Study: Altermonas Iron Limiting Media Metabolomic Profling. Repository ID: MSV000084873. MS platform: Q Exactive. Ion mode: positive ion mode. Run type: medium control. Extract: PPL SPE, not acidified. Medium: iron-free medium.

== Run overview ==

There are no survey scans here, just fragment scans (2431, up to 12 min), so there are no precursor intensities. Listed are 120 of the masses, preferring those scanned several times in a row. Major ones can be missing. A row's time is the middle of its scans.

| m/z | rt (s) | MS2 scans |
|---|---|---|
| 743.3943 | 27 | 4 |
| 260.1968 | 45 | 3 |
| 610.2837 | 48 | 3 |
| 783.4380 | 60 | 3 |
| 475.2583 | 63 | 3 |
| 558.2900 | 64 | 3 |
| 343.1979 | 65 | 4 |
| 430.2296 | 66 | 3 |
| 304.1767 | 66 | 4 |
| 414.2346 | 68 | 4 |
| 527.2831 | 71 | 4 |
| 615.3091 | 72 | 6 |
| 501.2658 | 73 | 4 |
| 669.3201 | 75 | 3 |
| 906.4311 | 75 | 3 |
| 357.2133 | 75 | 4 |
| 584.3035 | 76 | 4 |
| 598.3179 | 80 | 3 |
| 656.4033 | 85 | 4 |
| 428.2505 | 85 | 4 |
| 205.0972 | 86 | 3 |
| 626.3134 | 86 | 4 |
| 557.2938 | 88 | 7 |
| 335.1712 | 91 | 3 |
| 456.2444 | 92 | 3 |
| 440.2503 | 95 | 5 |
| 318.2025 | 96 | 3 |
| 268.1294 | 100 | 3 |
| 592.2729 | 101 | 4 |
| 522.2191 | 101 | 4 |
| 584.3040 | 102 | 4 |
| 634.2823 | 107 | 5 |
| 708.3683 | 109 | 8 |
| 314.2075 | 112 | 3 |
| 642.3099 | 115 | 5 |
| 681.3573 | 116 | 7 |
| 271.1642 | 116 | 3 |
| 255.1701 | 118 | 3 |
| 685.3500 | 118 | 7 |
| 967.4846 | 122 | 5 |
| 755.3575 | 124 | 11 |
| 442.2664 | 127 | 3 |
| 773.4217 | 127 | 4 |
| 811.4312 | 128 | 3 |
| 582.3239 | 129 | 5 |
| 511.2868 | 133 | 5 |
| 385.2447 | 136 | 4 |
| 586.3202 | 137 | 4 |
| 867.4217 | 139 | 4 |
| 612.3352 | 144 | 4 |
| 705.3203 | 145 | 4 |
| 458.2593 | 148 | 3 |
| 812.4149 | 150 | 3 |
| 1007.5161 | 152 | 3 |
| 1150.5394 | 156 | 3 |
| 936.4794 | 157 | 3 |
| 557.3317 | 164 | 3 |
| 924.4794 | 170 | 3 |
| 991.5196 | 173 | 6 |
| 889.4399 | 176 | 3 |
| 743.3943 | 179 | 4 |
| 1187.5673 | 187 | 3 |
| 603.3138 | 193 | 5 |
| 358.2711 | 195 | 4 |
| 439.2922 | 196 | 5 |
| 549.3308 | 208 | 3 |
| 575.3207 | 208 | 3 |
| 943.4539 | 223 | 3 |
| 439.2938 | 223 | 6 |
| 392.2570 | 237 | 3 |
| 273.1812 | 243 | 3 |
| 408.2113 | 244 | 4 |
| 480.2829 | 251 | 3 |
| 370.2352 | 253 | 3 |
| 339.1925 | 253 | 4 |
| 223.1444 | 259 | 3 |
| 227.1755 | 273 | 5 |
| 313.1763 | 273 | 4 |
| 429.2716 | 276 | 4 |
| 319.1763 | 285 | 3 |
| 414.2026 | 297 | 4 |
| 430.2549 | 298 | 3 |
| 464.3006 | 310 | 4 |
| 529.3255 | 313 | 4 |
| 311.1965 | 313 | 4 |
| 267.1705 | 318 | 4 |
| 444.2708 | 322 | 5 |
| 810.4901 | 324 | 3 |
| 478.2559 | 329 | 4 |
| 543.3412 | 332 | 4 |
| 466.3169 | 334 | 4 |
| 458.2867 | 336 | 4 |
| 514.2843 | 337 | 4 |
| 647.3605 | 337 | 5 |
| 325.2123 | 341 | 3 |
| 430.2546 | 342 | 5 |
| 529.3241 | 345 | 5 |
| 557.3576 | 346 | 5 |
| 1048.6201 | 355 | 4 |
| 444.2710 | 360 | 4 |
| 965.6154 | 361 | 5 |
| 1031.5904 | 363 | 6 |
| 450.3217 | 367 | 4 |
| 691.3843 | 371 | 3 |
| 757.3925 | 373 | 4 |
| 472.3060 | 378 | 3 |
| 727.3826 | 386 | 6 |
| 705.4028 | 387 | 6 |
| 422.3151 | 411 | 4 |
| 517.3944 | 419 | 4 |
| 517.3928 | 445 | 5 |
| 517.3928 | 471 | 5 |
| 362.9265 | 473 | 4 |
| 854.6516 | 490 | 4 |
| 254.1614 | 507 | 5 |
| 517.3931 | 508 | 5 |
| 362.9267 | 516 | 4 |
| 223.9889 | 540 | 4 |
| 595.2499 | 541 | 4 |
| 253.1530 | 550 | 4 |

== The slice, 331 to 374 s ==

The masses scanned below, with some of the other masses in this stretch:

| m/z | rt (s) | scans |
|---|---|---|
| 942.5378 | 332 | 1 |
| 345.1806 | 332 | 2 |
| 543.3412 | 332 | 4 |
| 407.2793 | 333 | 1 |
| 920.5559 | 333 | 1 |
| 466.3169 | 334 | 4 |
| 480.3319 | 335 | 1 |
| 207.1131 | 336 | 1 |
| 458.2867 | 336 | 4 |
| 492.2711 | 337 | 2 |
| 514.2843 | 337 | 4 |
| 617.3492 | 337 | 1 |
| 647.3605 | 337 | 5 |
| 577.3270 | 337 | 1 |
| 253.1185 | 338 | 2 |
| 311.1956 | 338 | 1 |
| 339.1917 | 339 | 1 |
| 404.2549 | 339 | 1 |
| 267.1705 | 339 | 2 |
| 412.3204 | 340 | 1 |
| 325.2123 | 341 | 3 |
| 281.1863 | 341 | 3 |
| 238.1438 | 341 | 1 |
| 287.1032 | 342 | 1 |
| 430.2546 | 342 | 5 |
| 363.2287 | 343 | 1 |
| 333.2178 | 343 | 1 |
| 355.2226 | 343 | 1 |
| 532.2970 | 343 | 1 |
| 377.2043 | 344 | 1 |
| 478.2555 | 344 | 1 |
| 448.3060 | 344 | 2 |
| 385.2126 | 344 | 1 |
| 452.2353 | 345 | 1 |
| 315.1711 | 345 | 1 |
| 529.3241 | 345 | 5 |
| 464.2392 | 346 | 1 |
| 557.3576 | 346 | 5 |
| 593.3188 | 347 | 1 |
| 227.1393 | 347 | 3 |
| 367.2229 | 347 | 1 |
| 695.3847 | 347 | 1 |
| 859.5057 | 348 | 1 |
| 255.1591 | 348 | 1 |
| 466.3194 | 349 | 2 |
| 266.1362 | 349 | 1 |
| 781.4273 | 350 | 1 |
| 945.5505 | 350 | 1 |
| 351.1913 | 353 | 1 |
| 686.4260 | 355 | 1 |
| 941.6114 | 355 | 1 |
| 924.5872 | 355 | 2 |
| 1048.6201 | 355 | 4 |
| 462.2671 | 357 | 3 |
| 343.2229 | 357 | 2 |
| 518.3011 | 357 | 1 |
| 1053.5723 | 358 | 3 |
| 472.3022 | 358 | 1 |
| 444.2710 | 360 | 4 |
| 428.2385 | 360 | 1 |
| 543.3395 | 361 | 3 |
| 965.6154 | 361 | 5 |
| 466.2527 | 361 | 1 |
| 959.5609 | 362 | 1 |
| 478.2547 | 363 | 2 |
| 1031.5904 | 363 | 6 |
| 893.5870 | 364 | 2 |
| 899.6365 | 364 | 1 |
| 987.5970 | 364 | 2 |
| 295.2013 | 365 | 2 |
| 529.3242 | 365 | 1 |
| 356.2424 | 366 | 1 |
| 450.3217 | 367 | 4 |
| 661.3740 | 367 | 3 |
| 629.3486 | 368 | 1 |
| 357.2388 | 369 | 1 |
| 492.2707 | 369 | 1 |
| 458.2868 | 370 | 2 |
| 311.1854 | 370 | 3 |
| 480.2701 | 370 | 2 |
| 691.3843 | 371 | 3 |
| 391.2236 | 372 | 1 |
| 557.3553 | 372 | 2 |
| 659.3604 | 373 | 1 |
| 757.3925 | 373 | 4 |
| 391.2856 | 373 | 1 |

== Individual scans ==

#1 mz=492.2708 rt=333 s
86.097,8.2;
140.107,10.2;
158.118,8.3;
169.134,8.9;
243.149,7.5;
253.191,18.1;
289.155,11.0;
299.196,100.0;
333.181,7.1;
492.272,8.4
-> Likely formula C25H37N3O7 ([M+H]+, ion C25H38N3O7+). Confidence 0.81.
Peak assignments:
- 86.097 = C5H12N+
- 140.107 = C8H14NO+
- 158.118 = C8H16NO2+
- 169.134 = C9H17N2O+
- 243.149 = C15H19N2O+
- 253.191 = C14H25N2O2+
- 289.155 = C16H21N2O3+
- 299.196 = C15H27N2O4+
- 333.181 = C18H25N2O4+
- 492.272 = C25H38N3O7+ precursor

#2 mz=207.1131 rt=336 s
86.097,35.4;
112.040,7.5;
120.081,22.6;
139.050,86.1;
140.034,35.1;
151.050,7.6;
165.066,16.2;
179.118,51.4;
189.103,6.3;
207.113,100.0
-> Ion formula C11H15N2O2+; adduct and structure open. Confidence 0.98.
Peak assignments:
- 86.097 = C5H12N+
- 112.040 = C5H6NO2+
- 120.081 = C8H10N+
- 139.050 = C6H7N2O2+
- 151.050 = C7H7N2O2+
- 165.066 = C8H9N2O2+
- 179.118 = C10H15N2O+
- 189.103 = C11H13N2O+
- 207.113 = C11H15N2O2+ precursor

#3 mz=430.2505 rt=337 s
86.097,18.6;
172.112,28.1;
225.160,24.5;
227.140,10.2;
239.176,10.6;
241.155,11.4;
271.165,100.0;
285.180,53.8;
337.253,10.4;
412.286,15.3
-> Low-mass fragments fit 172.112 C12H14N+, 86.097 C5H12N+. Often a marker: 86.097 (leucine or isoleucine immonium); isomers are possible.

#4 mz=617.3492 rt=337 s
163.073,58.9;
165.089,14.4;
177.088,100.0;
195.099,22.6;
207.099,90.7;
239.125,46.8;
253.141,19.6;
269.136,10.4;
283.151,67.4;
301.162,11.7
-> Tentative composition C23H45N12O8+. Confidence 0.60.
Peak assignments:
- 163.073 = C6H7N6+
- 165.089 = C6H9N6+
- 177.088 = C7H9N6+
- 195.099 = C7H11N6O+
- 207.099 = C8H11N6O+
- 239.125 = C9H15N6O2+
- 253.141 = C10H17N6O2+
- 269.136 = C10H17N6O3+
Possible structures for C23H44N12O8 [M+H]+ (probability):
- COCN(COC)c1nc(NCNc2nc(N(COC)COC)nc(N(COC)COC)n2)nc(N(COC)COC)n1, p=0.21
- something else, p=0.79

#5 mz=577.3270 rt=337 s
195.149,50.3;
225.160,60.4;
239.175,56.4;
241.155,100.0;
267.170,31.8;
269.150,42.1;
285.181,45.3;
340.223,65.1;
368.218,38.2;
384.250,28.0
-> Formula candidates: C34H45N2O6+, score 0.23.

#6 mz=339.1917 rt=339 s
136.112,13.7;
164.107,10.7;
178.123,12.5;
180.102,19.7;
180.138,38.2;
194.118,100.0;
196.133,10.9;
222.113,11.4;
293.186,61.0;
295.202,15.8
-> Likely formula C17H26N2O5 ([M+H]+, ion C17H27N2O5+). Confidence 0.95. Likely class: Carboxylic acids and derivatives.
Peak assignments:
- 136.112 = C9H14N+
- 164.107 = C10H14NO+
- 178.123 = C11H16NO+
- 180.102 = C10H14NO2+
- 180.138 = C11H18NO+
- 194.118 = C11H16NO2+
- 196.133 = C11H18NO2+
- 222.113 = C12H16NO3+
- 293.186 = C16H25N2O3+
- 295.202 = C16H27N2O3+

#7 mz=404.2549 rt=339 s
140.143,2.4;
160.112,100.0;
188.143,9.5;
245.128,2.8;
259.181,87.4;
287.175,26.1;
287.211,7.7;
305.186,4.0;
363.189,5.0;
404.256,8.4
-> Ion formula C22H34N3O4+; adduct and structure open. Another ion of the same compound would help confirm this. Confidence 0.94.
Peak assignments:
- 160.112 = C11H14N+
- 188.143 = C13H18N+
- 259.181 = C16H23N2O+
- 287.175 = C17H23N2O2+
- 287.211 = C18H27N2O+
- 305.186 = C17H25N2O3+
- 404.256 = C22H34N3O4+ precursor

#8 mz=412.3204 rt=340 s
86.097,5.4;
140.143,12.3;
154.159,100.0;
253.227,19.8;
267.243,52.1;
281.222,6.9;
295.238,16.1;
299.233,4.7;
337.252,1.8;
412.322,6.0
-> Low-mass fragments fit 154.159 C10H20N+, 140.143 C9H18N+, 86.097 C5H12N+.

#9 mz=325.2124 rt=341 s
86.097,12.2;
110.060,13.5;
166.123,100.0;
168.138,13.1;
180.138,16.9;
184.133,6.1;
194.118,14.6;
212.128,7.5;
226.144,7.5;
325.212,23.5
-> Ion formula C17H29N2O4+; adduct and structure open. Confidence 0.99. Likely class: Carboxylic acids and derivatives.
Peak assignments:
- 86.097 = C5H12N+
- 110.060 = C6H8NO+
- 166.123 = C10H16NO+
- 168.138 = C10H18NO+
- 180.138 = C11H18NO+
- 184.133 = C10H18NO2+
- 194.118 = C11H16NO2+
- 212.128 = C11H18NO3+
- 226.144 = C12H20NO3+
- 325.212 = C17H29N2O4+ precursor

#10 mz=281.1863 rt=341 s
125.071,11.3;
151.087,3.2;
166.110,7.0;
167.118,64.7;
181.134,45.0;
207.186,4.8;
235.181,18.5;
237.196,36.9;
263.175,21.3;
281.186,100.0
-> Ion formula C15H25N2O3+; adduct and structure open. Confidence 0.99.
Peak assignments:
- 125.071 = C6H9N2O+
- 151.087 = C8H11N2O+
- 166.110 = C9H14N2O+•
- 167.118 = C9H15N2O+
- 181.134 = C10H17N2O+
- 207.186 = C13H23N2+
- 235.181 = C14H23N2O+
- 237.196 = C14H25N2O+
- 263.175 = C15H23N2O2+
- 281.186 = C15H25N2O3+ precursor

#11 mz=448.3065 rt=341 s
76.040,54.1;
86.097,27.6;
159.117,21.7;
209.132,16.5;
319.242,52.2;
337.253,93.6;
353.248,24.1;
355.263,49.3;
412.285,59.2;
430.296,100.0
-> Ion formula C26H42NO5+; adduct and structure open. Confidence 1.00. Likely class: Steroids and steroid derivatives.
Peak assignments:
- 76.040 = C2H6NO2+
- 86.097 = C5H12N+
- 159.117 = C12H15+
- 209.132 = C16H17+
- 319.242 = C24H31+
- 337.253 = C24H33O+
- 353.248 = C24H33O2+
- 355.263 = C24H35O2+
- 412.285 = C26H38NO3+
- 430.296 = C26H40NO4+

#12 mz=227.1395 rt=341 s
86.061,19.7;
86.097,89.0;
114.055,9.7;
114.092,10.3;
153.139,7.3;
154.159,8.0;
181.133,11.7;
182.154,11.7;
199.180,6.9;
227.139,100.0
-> Ion formula C11H19N2O3+; adduct and structure open. Confidence 1.00. Likely class: Carboxylic acids and derivatives.
Peak assignments:
- 86.061 = C4H8NO+
- 86.097 = C5H12N+
- 114.055 = C5H8NO2+
- 114.092 = C6H12NO+
- 153.139 = C9H17N2+
- 181.133 = C10H17N2O+
- 227.139 = C11H19N2O3+ precursor

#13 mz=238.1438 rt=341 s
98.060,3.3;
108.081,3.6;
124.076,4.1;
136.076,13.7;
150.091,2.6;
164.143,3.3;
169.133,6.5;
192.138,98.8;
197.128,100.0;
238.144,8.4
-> Ion formula C13H20NO3+; adduct and structure open. May be an in-source fragment. Confidence 0.92.
Peak assignments:
- 124.076 = C7H10NO+
- 136.076 = C8H10NO+
- 192.138 = C12H18NO+
- 238.144 = C13H20NO3+ precursor

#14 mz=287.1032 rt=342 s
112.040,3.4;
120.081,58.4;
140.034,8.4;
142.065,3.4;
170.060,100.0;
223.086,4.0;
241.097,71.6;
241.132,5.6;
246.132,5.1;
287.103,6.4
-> Tentatively O=C(NC(Cc1ccccc1)C(=O)O)c1ncccc1O (C15H14N2O4, [M+H]+). Confidence 0.53. Likely class: Carboxylic acids and derivatives.
Peak assignments:
- 120.081 = C8H10N+
- 140.034 = C6H6NO3+
- 170.060 = C11H8NO+
- 241.097 = C14H13N2O2+
- 287.103 = C15H15N2O4+ precursor
Possible structures for C15H14N2O4 [M+H]+ (probability):
- O=C(NC(Cc1ccccc1)C(=O)O)c1ncccc1O, p=0.53
- O=C(NC(Cc1ccccc1)C(=O)O)c1ccc[nH]c1=O, p=0.03
- something else, p=0.44

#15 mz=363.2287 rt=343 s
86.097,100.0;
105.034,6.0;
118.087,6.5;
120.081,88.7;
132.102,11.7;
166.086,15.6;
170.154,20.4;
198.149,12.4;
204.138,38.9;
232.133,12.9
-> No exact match. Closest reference: Phe-C6:0, CCCCCC(=O)NC(Cc1ccccc1)C(=O)O ([M+H]+ 264.1594), shifted by +99.0684 (+C5H9NO). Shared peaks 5, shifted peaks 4. That gives C20H30N2O4 ([M+H]+). The link is tentative.
Peak assignments:
- 86.097 = C5H12N+
- 120.081 = C8H10N+
- 132.102 = C6H14NO2+
- 166.086 = C9H12NO2+
- 170.154 = C10H20NO+
- 198.149 = C11H20NO2+
- 204.138 = C13H18NO+
- 232.133 = C14H18NO2+

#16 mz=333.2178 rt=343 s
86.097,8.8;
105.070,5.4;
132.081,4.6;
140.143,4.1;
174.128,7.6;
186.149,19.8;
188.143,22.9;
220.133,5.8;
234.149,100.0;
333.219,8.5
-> Tentative composition C19H29N2O3+. Confidence 0.83. Likely class: Carboxylic acids and derivatives.
Peak assignments:
- 86.097 = C5H12N+
- 105.070 = C8H9+
- 132.081 = C9H10N+
- 140.143 = C9H18N+
- 174.128 = C12H16N+
- 186.149 = C10H20NO2+
- 188.143 = C13H18N+
- 220.133 = C13H18NO2+
- 234.149 = C14H20NO2+
- 333.219 = C19H29N2O3+ precursor

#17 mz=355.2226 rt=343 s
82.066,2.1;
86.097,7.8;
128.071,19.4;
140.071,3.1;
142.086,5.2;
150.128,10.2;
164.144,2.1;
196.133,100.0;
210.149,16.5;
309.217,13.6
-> Likely formula C18H30N2O5 ([M+H]+, ion C18H31N2O5+). Confidence 0.93. Likely class: Carboxylic acids and derivatives.
Peak assignments:
- 86.097 = C5H12N+
- 128.071 = C6H10NO2+
- 142.086 = C7H12NO2+
- 150.128 = C10H16N+
- 196.133 = C11H18NO2+
- 210.149 = C12H20NO2+
- 309.217 = C17H29N2O3+

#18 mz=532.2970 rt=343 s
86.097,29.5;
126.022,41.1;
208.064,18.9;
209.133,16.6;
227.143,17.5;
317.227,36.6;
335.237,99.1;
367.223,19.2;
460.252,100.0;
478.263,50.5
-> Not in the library, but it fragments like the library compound (CC(CCC(=O)NCCS(=O)(=O)O)C1CCC2C3C(O)CC4CC(=O)CCC4(C)C3CC(O)C12C) offset by +18.0106 = +H2O. (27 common, 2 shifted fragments) Ion formula C26H46NO8S+. Treat the relationship as a lead only.
Peak assignments:
- 126.022 = C2H8NO3S+
- 208.064 = C7H14NO4S+
- 209.133 = C16H17+
- 227.143 = C16H19O+
- 317.227 = C24H29+
- 335.237 = C24H31O+
- 460.252 = C26H38NO4S+
- 478.263 = C26H40NO5S+

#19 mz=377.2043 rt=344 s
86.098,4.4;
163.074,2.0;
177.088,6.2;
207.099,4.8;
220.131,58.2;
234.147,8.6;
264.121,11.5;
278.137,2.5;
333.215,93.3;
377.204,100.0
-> Elutes with scan 17, and the two masses fit one molecule, C18H30N2O5, as [M+H]+ there and [M+Na]+ here. That would make the ion C18H30N2NaO5+.
Peak assignments:
- 220.131 = C11H19NNaO2+
- 234.147 = C12H21NNaO2+
- 264.121 = C12H19NNaO4+
- 333.215 = C17H30N2NaO3+
- 377.204 = C18H30N2NaO5+ precursor

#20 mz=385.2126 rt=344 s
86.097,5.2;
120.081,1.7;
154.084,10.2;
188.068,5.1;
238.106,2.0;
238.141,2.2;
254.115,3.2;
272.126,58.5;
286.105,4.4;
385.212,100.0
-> Tentative composition C22H29N2O4+.

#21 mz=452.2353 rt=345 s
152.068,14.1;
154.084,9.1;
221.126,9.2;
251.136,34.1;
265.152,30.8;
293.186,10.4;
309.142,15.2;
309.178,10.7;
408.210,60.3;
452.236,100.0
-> Tentative composition C20H35N3NaO7+. Another ion of the same compound would help confirm this. Confidence 0.62.
Peak assignments:
- 152.068 = C6H11NNaO2+
- 154.084 = C6H13NNaO2+
- 221.126 = C10H18N2NaO2+
- 251.136 = C11H20N2NaO3+
- 265.152 = C12H22N2NaO3+
- 293.186 = C16H25N2O3+
- 309.142 = C13H22N2NaO5+
- 309.178 = C14H26N2NaO4+
- 408.210 = C18H31N3NaO6+
- 452.236 = C20H35N3NaO7+ precursor

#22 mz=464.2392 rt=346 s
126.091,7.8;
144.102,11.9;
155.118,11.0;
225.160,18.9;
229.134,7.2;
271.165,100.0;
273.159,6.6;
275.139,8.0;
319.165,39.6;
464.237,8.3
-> Likely formula C23H33N3O7 ([M+H]+, ion C23H34N3O7+). Confidence 0.76.
Peak assignments:
- 126.091 = C7H12NO+
- 144.102 = C7H14NO2+
- 155.118 = C8H15N2O+
- 225.160 = C12H21N2O2+
- 229.134 = C14H17N2O+
- 271.165 = C13H23N2O4+
- 273.159 = C16H21N2O2+
- 275.139 = C15H19N2O3+
- 319.165 = C17H23N2O4+
- 464.237 = C23H34N3O7+ precursor

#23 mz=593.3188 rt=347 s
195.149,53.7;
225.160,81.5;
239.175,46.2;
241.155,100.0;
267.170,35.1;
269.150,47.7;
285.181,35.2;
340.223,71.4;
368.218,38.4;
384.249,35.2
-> Formula candidates: C29H45N4O9+, score 0.09.

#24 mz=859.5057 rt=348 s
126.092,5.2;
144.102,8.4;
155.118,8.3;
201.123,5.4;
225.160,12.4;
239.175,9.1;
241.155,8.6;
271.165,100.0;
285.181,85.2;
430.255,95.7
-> The ion at 430.255 would be the monomer if this is a proton-bound dimer. Low-mass fragments fit 155.118 C8H15N2O+, 144.102 C7H14NO2+, 126.092 C7H12NO+.

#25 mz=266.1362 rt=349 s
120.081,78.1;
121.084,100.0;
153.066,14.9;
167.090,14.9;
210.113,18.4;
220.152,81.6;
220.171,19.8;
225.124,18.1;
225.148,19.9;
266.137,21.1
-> Ion formula C12H21NNaO4+; adduct and structure open. Another ion of the same compound would help confirm this.

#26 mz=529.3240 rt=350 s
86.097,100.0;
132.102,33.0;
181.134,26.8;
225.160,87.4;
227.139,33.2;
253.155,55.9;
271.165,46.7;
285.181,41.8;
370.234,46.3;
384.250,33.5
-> Low-mass fragments fit 132.102 C6H14NO2+, 86.097 C5H12N+. Often a marker: 86.097 (leucine or isoleucine immonium); isomers are possible. Formula candidates: C25H45N4O8+, score 0.09.

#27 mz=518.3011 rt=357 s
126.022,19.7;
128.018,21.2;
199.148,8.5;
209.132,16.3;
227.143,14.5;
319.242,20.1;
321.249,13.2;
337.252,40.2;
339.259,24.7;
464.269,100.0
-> Precursor loses 3 H2O to 464.269.

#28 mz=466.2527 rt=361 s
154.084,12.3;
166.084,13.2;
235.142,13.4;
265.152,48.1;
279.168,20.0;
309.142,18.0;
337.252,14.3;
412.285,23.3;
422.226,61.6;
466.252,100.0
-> Likely formula C21H37N3O7 ([M+Na]+, ion C21H37N3NaO7+). Confidence 0.80.
Peak assignments:
- 154.084 = C6H13NNaO2+
- 166.084 = C7H13NNaO2+
- 235.142 = C11H20N2NaO2+
- 265.152 = C12H22N2NaO3+
- 279.168 = C13H24N2NaO3+
- 309.142 = C13H22N2NaO5+
- 422.226 = C19H33N3NaO6+
- 466.252 = C21H37N3NaO7+ precursor

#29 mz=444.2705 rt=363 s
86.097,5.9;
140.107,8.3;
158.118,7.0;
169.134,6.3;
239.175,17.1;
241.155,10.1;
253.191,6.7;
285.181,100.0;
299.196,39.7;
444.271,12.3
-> Elutes with scan 28, and together they fit one molecule, C21H37N3O7, as [M+Na]+ there and [M+H]+ here. So this ion is probably C21H38N3O7+.
Peak assignments:
- 86.097 = C5H12N+
- 140.107 = C8H14NO+
- 158.118 = C8H16NO2+
- 169.134 = C9H17N2O+
- 239.175 = C13H23N2O2+
- 241.155 = C12H21N2O3+
- 253.191 = C14H25N2O2+
- 285.181 = C14H25N2O4+
- 299.196 = C15H27N2O4+
- 444.271 = C21H38N3O7+ precursor

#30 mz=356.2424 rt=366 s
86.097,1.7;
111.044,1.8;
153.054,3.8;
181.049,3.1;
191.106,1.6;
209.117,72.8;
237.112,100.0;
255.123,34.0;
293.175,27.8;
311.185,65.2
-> Likely formula C19H30O5 ([M+NH4]+, ion C19H34NO5+). Confidence 0.87.
Peak assignments:
- 209.117 = C12H17O3+
- 255.123 = C13H19O5+
- 293.175 = C17H25O4+
- 311.185 = C17H27O5+

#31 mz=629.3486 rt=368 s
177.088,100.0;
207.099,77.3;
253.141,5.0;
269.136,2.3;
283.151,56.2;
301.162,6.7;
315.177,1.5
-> Formula candidates: C30H54NaO12+, score 0.22.

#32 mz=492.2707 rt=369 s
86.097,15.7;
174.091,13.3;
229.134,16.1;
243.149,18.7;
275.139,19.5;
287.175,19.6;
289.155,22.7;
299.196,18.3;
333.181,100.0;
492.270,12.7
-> Tentative composition C21H44NNaO8P+. Another ion of the same compound would help confirm this. Confidence 0.52.
Peak assignments:
- 86.097 = C5H12N+
- 174.091 = C11H12NO+
- 275.139 = C11H25NaO4P+
- 287.175 = C13H29NaO3P+
- 289.155 = C12H27NaO4P+
- 333.181 = C14H31NaO5P+
- 492.270 = C21H44NNaO8P+ precursor

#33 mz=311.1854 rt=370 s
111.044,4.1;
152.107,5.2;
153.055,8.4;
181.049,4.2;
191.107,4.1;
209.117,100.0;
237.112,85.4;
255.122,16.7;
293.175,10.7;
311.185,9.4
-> Tentative composition C17H27O5+. Confidence 0.83.
Peak assignments:
- 111.044 = C6H7O2+
- 153.055 = C8H9O3+
- 181.049 = C9H9O4+
- 191.107 = C12H15O2+
- 209.117 = C12H17O3+
- 237.112 = C13H17O4+
- 255.122 = C13H19O5+
- 293.175 = C17H25O4+
- 311.185 = C17H27O5+ precursor

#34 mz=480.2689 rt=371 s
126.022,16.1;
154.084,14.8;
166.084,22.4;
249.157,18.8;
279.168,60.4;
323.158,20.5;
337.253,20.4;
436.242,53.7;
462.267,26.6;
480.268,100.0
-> Likely formula C22H39N3O7 ([M+Na]+, ion C22H39N3NaO7+). Another ion of the same compound would help confirm this. Confidence 0.71.
Peak assignments:
- 154.084 = C6H13NNaO2+
- 166.084 = C7H13NNaO2+
- 249.157 = C12H22N2NaO2+
- 279.168 = C13H24N2NaO3+
- 323.158 = C14H24N2NaO5+
- 436.242 = C20H35N3NaO6+
- 480.268 = C22H39N3NaO7+ precursor

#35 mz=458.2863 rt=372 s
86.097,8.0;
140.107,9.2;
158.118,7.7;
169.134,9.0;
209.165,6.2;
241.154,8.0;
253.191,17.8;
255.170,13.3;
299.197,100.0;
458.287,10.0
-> Appears at about the same time as scan 34, and together they fit one molecule, C22H39N3O7, as [M+Na]+ there and [M+H]+ here. So this ion is probably C22H40N3O7+.
Peak assignments:
- 86.097 = C5H12N+
- 140.107 = C8H14NO+
- 158.118 = C8H16NO2+
- 169.134 = C9H17N2O+
- 209.165 = C12H21N2O+
- 241.154 = C12H21N2O3+
- 253.191 = C14H25N2O2+
- 255.170 = C13H23N2O3+
- 299.197 = C15H27N2O4+
- 458.287 = C22H40N3O7+ precursor

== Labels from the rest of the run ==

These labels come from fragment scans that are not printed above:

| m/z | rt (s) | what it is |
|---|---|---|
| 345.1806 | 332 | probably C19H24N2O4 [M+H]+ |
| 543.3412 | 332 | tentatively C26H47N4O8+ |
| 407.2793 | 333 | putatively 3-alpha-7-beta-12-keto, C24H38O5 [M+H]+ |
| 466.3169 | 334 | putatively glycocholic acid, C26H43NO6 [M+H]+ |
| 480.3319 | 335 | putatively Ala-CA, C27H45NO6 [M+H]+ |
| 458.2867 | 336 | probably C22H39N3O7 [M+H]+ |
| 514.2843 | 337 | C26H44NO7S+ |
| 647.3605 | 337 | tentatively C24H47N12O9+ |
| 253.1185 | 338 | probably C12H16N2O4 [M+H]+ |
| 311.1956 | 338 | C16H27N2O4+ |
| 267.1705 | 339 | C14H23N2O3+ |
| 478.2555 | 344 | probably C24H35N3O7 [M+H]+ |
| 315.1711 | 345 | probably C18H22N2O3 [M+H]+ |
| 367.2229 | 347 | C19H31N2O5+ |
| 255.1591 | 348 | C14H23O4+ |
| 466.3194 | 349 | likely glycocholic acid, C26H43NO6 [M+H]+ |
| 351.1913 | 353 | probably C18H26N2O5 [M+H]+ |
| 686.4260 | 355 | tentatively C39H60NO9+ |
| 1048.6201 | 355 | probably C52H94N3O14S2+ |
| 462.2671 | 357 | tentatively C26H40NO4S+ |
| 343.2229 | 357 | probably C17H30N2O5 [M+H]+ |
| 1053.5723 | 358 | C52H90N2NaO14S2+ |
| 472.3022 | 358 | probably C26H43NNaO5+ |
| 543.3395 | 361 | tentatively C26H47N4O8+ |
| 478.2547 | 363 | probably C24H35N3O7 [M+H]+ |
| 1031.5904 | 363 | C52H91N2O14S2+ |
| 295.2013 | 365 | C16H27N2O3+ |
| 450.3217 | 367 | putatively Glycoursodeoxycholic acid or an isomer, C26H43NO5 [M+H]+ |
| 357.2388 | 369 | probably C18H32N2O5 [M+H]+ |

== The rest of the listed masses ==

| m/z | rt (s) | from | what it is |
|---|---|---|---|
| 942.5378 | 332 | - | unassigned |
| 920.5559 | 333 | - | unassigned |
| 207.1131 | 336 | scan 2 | C11H15N2O2+ |
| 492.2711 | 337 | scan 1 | probably C25H37N3O7 [M+H]+ |
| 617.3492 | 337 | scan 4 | tentatively C23H45N12O8+ |
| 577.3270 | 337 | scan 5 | unassigned |
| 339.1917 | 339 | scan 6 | probably C17H26N2O5 [M+H]+ |
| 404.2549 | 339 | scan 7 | probably C22H34N3O4+ |
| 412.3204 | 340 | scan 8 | unassigned |
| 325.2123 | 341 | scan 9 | C17H29N2O4+ |
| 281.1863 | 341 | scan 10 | C15H25N2O3+ |
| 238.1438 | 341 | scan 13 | probably C13H20NO3+ |
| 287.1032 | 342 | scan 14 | tentatively O=C(NC(Cc1ccccc1)C(=O)O)c1ncccc1O, C15H14N2O4 [M+H]+ |
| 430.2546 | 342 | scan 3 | unassigned |
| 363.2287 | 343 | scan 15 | probably C20H30N2O4 [M+H]+ |
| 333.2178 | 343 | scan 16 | tentatively C19H29N2O3+ |
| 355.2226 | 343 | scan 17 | probably C18H30N2O5 [M+H]+ |
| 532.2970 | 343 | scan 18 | C26H46NO8S+ |
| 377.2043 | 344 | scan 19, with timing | probably [M+Na]+ of the molecule that gives 355.2226 (C18H30N2O5) |
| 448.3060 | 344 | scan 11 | C26H42NO5+ |
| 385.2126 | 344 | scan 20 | tentatively C22H29N2O4+ |
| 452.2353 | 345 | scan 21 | tentatively C20H35N3NaO7+ |
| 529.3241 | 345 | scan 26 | unassigned |
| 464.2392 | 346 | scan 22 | probably C23H33N3O7 [M+H]+ |
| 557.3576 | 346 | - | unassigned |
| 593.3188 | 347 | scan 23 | unassigned |
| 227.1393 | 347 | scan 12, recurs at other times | C11H19N2O3+ (perhaps background, or a peak's tail) |
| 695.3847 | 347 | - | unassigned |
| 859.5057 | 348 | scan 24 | unassigned |
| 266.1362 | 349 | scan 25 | probably C12H21NNaO4+ |
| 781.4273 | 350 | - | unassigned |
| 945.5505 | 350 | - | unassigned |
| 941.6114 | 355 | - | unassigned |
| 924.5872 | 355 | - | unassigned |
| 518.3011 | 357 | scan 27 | unassigned |
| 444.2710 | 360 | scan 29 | probably C21H37N3O7 [M+H]+ |
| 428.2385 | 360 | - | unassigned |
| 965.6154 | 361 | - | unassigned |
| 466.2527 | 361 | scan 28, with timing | probably [M+Na]+ of the molecule that gives 444.2710 (C21H37N3O7) |
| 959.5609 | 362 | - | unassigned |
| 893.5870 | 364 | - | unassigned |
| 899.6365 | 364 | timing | probably [2M+H]+ of the molecule that gives 450.3217 (putatively Glycoursodeoxycholic acid or an isomer) |
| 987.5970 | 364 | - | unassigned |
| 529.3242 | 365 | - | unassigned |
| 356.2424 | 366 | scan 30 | probably C19H30O5 [M+NH4]+ |
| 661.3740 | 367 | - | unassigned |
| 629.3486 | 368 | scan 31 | unassigned |
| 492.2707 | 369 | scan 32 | tentatively C21H44NNaO8P+ |
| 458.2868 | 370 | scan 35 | probably C22H39N3O7 [M+H]+ |
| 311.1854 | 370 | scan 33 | tentatively C17H27O5+ |
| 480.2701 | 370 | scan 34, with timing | probably [M+Na]+ of the molecule that gives 458.2868 (C22H39N3O7) |
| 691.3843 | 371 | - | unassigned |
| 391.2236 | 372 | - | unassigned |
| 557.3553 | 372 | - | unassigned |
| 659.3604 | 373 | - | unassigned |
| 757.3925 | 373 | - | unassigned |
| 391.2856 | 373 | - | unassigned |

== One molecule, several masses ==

- At 343 s, 2 masses probably come from one molecule, C18H30N2O5: 355.2226 [M+H]+ and 377.2043 [M+Na]+.
- At 360 s, 2 masses probably come from one molecule, C21H37N3O7: 444.2710 [M+H]+ and 466.2527 [M+Na]+.
- At 367 s, 2 masses probably come from one molecule, putatively Glycoursodeoxycholic acid or an isomer (C26H43NO5): 450.3217 [M+H]+ and 899.6365 [2M+H]+.
- At 370 s, 2 masses probably come from one molecule, C22H39N3O7: 458.2868 [M+H]+ and 480.2701 [M+Na]+.